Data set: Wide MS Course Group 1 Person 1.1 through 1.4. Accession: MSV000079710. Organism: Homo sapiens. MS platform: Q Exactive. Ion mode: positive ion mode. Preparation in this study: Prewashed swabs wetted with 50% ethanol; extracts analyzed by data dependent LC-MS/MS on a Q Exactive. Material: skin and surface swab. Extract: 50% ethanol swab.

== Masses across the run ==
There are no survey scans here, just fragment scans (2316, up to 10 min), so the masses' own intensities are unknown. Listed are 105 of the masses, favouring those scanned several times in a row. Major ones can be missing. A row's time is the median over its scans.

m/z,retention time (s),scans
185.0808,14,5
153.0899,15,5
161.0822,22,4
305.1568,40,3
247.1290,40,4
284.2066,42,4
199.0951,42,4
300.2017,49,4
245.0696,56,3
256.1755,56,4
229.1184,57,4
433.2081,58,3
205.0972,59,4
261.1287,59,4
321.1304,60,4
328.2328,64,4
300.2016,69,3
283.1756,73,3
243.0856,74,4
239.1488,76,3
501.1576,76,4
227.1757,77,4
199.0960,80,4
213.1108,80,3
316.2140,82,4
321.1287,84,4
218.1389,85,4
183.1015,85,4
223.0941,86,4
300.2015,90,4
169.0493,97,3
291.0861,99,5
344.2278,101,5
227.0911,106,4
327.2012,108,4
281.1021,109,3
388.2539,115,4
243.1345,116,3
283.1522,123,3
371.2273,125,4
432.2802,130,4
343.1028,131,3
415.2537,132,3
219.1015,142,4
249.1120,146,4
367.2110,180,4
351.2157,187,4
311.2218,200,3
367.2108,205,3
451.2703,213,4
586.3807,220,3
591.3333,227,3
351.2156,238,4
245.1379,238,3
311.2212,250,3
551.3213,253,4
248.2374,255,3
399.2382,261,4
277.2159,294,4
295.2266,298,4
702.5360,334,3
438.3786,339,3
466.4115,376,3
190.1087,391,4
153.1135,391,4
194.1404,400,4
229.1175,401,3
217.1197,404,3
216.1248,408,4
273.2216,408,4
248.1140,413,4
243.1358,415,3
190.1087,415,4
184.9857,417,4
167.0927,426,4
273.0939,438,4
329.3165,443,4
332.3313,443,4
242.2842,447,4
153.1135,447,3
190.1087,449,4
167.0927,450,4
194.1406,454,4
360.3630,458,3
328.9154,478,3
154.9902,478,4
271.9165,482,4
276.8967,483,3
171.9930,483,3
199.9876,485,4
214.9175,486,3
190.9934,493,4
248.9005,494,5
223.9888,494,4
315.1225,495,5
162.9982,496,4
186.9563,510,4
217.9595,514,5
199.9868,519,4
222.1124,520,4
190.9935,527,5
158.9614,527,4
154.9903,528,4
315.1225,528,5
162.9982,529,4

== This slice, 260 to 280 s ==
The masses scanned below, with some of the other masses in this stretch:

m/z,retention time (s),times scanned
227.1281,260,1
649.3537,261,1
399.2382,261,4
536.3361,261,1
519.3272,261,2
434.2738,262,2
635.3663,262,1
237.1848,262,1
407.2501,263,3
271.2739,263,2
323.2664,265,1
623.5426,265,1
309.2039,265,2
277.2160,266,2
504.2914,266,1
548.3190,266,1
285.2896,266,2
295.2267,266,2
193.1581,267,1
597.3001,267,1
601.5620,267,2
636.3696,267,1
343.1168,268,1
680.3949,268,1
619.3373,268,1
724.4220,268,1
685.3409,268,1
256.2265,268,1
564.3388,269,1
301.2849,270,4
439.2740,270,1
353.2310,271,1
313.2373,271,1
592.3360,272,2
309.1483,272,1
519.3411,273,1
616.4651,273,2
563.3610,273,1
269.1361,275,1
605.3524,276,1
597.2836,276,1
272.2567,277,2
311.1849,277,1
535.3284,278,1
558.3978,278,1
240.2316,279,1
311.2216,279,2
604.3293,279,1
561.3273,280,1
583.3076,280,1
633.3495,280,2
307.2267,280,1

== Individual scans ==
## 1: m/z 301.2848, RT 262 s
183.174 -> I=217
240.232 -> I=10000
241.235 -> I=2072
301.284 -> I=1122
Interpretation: [M+H]+ of C17H36N2O2; probably lauramidopropyl dimethylamine oxide, CCCCCCCCCCCC(=O)NCCC[N+](C)(C)[O-] or a near isomer. Confidence 0.76. Class: Fatty Acyls.
Peaks: m/z 240.232 C15H30NO+ (C2H7NO lost); m/z 301.284 C17H37N2O2+ precursor

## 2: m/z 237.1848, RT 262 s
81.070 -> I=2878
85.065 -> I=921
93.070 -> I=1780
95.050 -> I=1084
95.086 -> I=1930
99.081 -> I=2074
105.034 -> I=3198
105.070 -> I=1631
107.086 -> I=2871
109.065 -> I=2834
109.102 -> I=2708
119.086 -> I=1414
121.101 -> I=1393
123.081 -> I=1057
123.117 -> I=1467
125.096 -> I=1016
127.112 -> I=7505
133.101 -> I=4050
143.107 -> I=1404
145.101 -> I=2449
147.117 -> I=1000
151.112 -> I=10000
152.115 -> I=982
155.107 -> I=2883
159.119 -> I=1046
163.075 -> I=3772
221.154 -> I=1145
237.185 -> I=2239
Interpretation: Composition C15H25O2+; not identified further. Confidence 1.00.
Peaks: m/z 81.070 C6H9+; m/z 85.065 C5H9O+; m/z 93.070 C7H9+; m/z 95.050 C6H7O+; m/z 95.086 C7H11+; m/z 99.081 C6H11O+; m/z 105.034 C7H5O+; m/z 105.070 C8H9+; m/z 107.086 C8H11+; m/z 109.065 C7H9O+; m/z 109.102 C8H13+; m/z 119.086 C9H11+; m/z 121.101 C9H13+; m/z 123.081 C8H11O+; m/z 123.117 C9H15+; m/z 125.096 C8H13O+; m/z 127.112 C8H15O+; m/z 143.107 C8H15O2+ (C7H10 lost); m/z 147.117 C11H15+ (C4H10O2 lost); m/z 151.112 C10H15O+ (C5H10O lost); m/z 155.107 C9H15O2+ (C6H10 lost); m/z 221.154 C14H21O2+ (CH4 lost); m/z 237.185 C15H25O2+ precursor

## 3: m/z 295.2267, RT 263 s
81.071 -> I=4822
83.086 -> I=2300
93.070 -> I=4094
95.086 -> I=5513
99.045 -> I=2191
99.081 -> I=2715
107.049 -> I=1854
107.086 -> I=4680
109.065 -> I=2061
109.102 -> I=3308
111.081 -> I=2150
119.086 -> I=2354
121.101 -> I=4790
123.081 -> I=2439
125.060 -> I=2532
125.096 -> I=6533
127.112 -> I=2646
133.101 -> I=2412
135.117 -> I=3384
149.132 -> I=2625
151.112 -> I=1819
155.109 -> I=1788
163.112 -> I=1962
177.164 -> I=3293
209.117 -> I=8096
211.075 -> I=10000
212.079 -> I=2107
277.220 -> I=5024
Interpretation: Ion C18H31O3+, likely [M+H]+ of C18H30O3; structure open. Confidence 0.97.
Peaks: m/z 81.071 C6H9+; m/z 83.086 C6H11+; m/z 93.070 C7H9+; m/z 95.086 C7H11+; m/z 99.045 C5H7O2+; m/z 99.081 C6H11O+; m/z 107.049 C7H7O+; m/z 107.086 C8H11+; m/z 109.065 C7H9O+; m/z 109.102 C8H13+; m/z 111.081 C7H11O+; m/z 119.086 C9H11+; m/z 121.101 C9H13+; m/z 123.081 C8H11O+; m/z 125.060 C7H9O2+; m/z 125.096 C8H13O+; m/z 127.112 C8H15O+; m/z 135.117 C10H15+; m/z 149.132 C11H17+; m/z 151.112 C10H15O+; m/z 163.112 C11H15O+; m/z 177.164 C13H21+; m/z 209.117 C12H17O3+ (C6H14 lost)

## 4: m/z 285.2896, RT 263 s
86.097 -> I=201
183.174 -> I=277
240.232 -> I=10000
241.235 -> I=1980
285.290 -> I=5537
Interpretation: [M+H]+ of C17H36N2O; probably N-[3-(Dimethylamino)propyl]dodecanamide, CCCCCCCCCCCC(=O)NCCCN(C)C or a near isomer. Confidence 0.90. Class: Fatty Acyls.
Peaks: m/z 240.232 C15H30NO+ (C2H7N lost); m/z 285.290 C17H37N2O+ precursor

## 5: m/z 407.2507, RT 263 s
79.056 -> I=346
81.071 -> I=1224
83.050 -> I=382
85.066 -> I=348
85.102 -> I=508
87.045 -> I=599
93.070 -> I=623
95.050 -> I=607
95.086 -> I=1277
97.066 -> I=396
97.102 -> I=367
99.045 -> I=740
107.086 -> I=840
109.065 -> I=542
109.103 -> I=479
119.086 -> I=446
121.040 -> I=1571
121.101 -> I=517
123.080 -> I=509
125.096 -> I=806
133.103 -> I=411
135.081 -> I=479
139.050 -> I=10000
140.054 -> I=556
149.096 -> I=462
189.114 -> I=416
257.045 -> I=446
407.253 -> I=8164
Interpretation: Small ions: 139.050 C6H7N2O2+, 125.096 C8H13O+, 123.080 C8H11O+, 121.101 C9H13+, 109.065 C7H9O+, 107.086 C8H11+, 99.045 C5H7O2+, 95.086 C7H11+, 95.050 C6H7O+, 93.070 C7H9+, 87.045 C4H7O2+, 85.102 C6H13+, 81.071 C6H9+.

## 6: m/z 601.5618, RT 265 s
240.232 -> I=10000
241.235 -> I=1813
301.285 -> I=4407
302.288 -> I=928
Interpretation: Tentative composition C34H73N4O4+. Confidence 0.87.
Peaks: m/z 240.232 C15H30NO+; m/z 301.285 C17H37N2O2+

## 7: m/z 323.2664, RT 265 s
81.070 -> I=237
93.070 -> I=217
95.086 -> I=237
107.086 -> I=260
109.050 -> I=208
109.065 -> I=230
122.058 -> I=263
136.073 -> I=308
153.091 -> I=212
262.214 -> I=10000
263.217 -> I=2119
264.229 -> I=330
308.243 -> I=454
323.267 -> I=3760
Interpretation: [M+Na]+ of C17H36N2O2; a weak lead is lauramidopropyl dimethylamine oxide, CCCCCCCCCCCC(=O)NCCC[N+](C)(C)[O-] or something close to it. Confidence 0.69. Class: Fatty Acyls. This ion alone may not settle the call.
Peaks: m/z 262.214 C15H29NNaO+ (C2H7NO lost); m/z 323.267 C17H36N2NaO2+ precursor

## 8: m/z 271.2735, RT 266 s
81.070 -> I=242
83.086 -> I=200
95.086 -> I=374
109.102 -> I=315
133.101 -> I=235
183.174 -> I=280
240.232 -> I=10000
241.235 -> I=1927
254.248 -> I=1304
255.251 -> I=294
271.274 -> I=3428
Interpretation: Ion C16H35N2O+, likely [M+H]+ of C16H34N2O; structure open. Confidence 0.99.
Peaks: m/z 240.232 C15H30NO+ (CH5N lost); m/z 254.248 C16H32NO+ (NH3 lost); m/z 271.274 C16H35N2O+ precursor
Chance of each structure for C16H34N2O [M+H]+: N-[3-(methylamino)propyl]dodecanamide, CCCCCCCCCCCC(=O)NCCCNC (25%); not listed (75%)

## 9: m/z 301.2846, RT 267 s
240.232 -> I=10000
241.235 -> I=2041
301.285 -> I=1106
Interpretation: [M+H]+ of C17H36N2O2; probably lauramidopropyl dimethylamine oxide, CCCCCCCCCCCC(=O)NCCC[N+](C)(C)[O-] or a near isomer. Confidence 0.76. Class: Fatty Acyls.
Peaks: m/z 240.232 C15H30NO+ (C2H7NO lost); m/z 301.285 C17H37N2O2+ precursor

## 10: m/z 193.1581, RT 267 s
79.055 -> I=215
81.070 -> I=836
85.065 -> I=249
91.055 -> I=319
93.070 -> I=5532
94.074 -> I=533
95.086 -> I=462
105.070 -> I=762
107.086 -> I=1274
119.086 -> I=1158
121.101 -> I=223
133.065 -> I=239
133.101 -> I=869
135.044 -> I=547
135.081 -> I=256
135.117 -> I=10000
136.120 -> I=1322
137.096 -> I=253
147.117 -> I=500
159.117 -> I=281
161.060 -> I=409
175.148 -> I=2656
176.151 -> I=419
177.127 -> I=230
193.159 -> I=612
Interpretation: Ion C13H21O+, likely [M+H]+ of C13H20O; structure open. Confidence 0.79.
Peaks: m/z 81.070 C6H9+; m/z 93.070 C7H9+; m/z 95.086 C7H11+ (C6H10O lost); m/z 105.070 C8H9+ (C5H12O lost); m/z 107.086 C8H11+ (C5H10O lost); m/z 119.086 C9H11+ (C4H10O lost); m/z 135.117 C10H15+ (C3H6O lost); m/z 147.117 C11H15+ (C2H6O lost); m/z 175.148 C13H19+ (H2O lost); m/z 193.159 C13H21O+ precursor
Chance of each structure for C13H20O [M+H]+: Ionone, CC(=O)C=CC1C(C)=CCCC1(C)C (5%); 1-(3-methyl-6-prop-1-en-2-ylcyclohex-2-en-1-yl)propan-2-one, C=C(C)C1CCC(C)=CC1CC(C)=O (5%); pseudoionone, CC(=O)C=CC=C(C)CCC=C(C)C (4%); not listed (86%)

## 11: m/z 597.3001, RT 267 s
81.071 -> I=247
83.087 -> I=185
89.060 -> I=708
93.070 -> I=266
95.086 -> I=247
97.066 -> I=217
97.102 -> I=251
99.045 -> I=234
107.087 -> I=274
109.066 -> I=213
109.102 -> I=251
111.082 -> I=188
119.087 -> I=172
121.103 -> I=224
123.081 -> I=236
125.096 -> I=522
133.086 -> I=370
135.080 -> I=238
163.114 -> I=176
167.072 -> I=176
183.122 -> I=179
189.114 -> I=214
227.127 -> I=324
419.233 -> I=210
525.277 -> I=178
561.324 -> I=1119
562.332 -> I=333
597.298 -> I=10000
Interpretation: Ion C26H51ClNaO11+, likely [M+Na]+ of C26H51ClO11; structure open. This ion alone may not settle the call. Confidence 0.81.
Peaks: m/z 81.071 C6H9+; m/z 89.060 C4H9O2+; m/z 93.070 C7H9+; m/z 95.086 C7H11+; m/z 97.102 C7H13+; m/z 109.102 C8H13+; m/z 123.081 C8H11O+; m/z 125.096 C8H13O+; m/z 135.080 C9H11O+; m/z 227.127 C12H19O4+; m/z 561.324 C26H50NaO11+ (HCl lost); m/z 597.298 C26H51ClNaO11+ precursor

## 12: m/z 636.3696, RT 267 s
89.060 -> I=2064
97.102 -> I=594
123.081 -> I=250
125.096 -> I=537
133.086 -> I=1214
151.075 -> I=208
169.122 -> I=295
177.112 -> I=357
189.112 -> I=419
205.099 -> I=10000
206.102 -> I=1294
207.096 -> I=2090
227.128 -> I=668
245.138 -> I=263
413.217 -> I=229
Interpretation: Small ions: 125.096 C8H13O+, 97.102 C7H13+, 89.060 C4H9O2+. Possible markers: 89.060 (polyethylene glycol unit).

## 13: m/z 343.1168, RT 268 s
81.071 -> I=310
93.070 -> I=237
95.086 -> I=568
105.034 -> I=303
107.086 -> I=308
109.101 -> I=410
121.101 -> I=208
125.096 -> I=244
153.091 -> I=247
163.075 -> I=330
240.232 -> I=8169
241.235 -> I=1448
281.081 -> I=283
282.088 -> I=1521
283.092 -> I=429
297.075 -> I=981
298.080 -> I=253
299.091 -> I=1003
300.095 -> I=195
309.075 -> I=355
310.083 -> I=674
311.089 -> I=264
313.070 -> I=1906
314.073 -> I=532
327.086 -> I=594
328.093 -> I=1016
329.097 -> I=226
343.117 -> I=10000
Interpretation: Ion C19H19O6+, likely [M+H]+ of C19H18O6; structure open.

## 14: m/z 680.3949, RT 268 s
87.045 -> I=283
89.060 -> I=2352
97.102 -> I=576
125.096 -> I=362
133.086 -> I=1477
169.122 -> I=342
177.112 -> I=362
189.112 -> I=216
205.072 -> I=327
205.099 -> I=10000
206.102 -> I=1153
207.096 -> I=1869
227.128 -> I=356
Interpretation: Small ions: 97.102 C7H13+, 89.060 C4H9O2+. Possible markers: 89.060 (polyethylene glycol unit).

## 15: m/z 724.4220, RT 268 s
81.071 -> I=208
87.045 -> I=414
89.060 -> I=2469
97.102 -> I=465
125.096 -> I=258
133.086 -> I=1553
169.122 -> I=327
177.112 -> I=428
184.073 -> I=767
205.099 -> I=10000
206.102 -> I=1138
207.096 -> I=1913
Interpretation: Small ions: 89.060 C4H9O2+. Possible markers: 89.060 (polyethylene glycol unit).

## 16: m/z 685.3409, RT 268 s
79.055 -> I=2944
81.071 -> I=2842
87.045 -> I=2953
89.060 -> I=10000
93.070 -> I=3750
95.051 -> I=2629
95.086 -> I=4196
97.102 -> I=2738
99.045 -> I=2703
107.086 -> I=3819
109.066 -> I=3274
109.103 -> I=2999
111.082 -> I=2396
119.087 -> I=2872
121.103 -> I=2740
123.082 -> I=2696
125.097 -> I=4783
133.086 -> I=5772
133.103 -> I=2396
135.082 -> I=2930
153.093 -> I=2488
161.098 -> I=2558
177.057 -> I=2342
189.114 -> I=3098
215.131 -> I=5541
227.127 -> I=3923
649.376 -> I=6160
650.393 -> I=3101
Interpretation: Tentative composition C32H54NaO14+.

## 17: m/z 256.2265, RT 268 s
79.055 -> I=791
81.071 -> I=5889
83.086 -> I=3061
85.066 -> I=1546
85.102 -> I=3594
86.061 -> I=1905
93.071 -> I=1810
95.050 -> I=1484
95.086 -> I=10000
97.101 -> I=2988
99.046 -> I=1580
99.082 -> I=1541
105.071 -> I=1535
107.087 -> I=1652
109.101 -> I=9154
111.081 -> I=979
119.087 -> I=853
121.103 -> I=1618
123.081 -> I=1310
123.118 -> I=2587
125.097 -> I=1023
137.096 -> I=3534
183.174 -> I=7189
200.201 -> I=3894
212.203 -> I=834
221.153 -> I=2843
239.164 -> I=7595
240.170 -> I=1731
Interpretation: Small ions: 109.101 C8H13+, 97.101 C7H13+, 95.086 C7H11+, 85.102 C6H13+, 83.086 C6H11+, 81.071 C6H9+.

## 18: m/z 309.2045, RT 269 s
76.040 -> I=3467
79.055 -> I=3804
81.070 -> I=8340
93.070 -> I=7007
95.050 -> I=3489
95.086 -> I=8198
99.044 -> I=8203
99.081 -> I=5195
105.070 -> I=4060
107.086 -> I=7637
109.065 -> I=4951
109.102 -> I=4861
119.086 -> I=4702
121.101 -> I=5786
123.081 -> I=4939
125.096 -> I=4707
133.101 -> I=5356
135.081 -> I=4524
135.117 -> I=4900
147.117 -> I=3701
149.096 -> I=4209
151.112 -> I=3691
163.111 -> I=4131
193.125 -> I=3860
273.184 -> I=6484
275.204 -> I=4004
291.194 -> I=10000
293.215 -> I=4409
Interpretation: Losses from the precursor: H2O to 291.194, 2 H2O to 273.184. Small ions: 151.112 C10H15O+, 149.096 C10H13O+, 147.117 C11H15+, 135.117 C10H15+, 135.081 C9H11O+, 125.096 C8H13O+, 123.081 C8H11O+, 121.101 C9H13+, 119.086 C9H11+, 109.102 C8H13+, 109.065 C7H9O+, 107.086 C8H11+, 105.070 C8H9+, 99.081 C6H11O+, 99.044 C5H7O2+, 95.086 C7H11+, 95.050 C6H7O+, 93.070 C7H9+, 81.070 C6H9+, 79.055 C6H7+, 76.040 C2H6NO2+.

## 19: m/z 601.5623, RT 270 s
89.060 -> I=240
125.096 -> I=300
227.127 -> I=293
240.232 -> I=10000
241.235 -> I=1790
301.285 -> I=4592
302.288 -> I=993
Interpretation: Appears at about the same time as scan 7, and together they fit one molecule, C17H36N2O2, as [M+Na]+ there and [2M+H]+ here. The ion is then C34H73N4O4+.
Peaks: m/z 240.232 C15H30NO+; m/z 301.285 C17H37N2O2+

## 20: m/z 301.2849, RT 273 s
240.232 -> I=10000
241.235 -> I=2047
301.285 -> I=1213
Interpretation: [M+H]+ of C17H36N2O2; probably lauramidopropyl dimethylamine oxide, CCCCCCCCCCCC(=O)NCCC[N+](C)(C)[O-] or a near isomer. Confidence 0.76.
Peaks: m/z 240.232 C15H30NO+ (C2H7NO lost); m/z 301.285 C17H37N2O2+ precursor

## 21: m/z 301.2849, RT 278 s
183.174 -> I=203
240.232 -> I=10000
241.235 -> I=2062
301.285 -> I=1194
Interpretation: [M+H]+ of C17H36N2O2; probably lauramidopropyl dimethylamine oxide, CCCCCCCCCCCC(=O)NCCC[N+](C)(C)[O-] or a near isomer. Confidence 0.76. Class: Fatty Acyls.
Peaks: m/z 240.232 C15H30NO+ (C2H7NO lost); m/z 301.285 C17H37N2O2+ precursor

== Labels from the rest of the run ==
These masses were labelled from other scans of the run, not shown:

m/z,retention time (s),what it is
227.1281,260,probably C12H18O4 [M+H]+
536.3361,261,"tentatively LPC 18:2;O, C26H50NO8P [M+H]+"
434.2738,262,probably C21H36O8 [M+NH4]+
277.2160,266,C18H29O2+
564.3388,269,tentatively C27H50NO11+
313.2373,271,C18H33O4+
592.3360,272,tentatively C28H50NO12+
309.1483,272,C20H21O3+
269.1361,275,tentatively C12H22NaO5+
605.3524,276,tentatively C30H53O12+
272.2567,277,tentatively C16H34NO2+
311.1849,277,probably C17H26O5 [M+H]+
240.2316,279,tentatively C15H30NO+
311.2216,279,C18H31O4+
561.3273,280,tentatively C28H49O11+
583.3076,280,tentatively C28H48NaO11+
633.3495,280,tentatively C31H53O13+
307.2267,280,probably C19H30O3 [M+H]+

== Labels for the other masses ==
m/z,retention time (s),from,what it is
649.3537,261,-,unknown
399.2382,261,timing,probably [M+H-H2O]+ of the molecule that gives 434.2738 (C21H36O8)
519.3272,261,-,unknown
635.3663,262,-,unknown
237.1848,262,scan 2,C15H25O2+
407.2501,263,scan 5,unknown
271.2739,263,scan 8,probably C16H34N2O [M+H]+
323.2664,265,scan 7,"tentatively lauramidopropyl dimethylamine oxide or an isomer, C17H36N2O2 [M+Na]+, usually a lab contaminant"
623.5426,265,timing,"probably [2M+Na]+ of the molecule that gives 323.2664 (tentatively lauramidopropyl dimethylamine oxide or an isomer), usually a lab contaminant"
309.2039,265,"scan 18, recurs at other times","unknown (perhaps background, or a peak's tail)"
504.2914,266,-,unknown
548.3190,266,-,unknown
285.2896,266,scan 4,"likely N-[3-(Dimethylamino)propyl]dodecanamide or an isomer, C17H36N2O [M+H]+, usually a lab contaminant"
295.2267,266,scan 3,probably C18H30O3 [M+H]+
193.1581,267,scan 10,probably C13H20O [M+H]+
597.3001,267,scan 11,probably C26H51ClO11 [M+Na]+
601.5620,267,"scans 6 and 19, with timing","probably [2M+H]+ of the molecule that gives 323.2664 (tentatively lauramidopropyl dimethylamine oxide or an isomer), usually a lab contaminant"
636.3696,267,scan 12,unknown
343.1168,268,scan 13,probably C19H18O6 [M+H]+
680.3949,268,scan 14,unknown
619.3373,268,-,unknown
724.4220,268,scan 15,unknown
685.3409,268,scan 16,tentatively C32H54NaO14+
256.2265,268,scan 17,unknown
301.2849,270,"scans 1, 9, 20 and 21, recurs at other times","likely lauramidopropyl dimethylamine oxide or an isomer, C17H36N2O2 [M+H]+, usually a lab contaminant (perhaps background, or a peak's tail)"
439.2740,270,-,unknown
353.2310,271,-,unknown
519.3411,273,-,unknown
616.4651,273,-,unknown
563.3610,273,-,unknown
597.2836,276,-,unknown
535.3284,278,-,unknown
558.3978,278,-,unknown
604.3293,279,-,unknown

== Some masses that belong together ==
- At 262 s, 2 masses probably come from one molecule, C21H36O8: 434.2738 [M+NH4]+ and 399.2382 [M+H-H2O]+.
- At 265 s, 3 masses probably come from one molecule, tentatively lauramidopropyl dimethylamine oxide or an isomer (C17H36N2O2), usually a lab contaminant: 323.2664 [M+Na]+, 601.5620 [2M+H]+ and 623.5426 [2M+Na]+.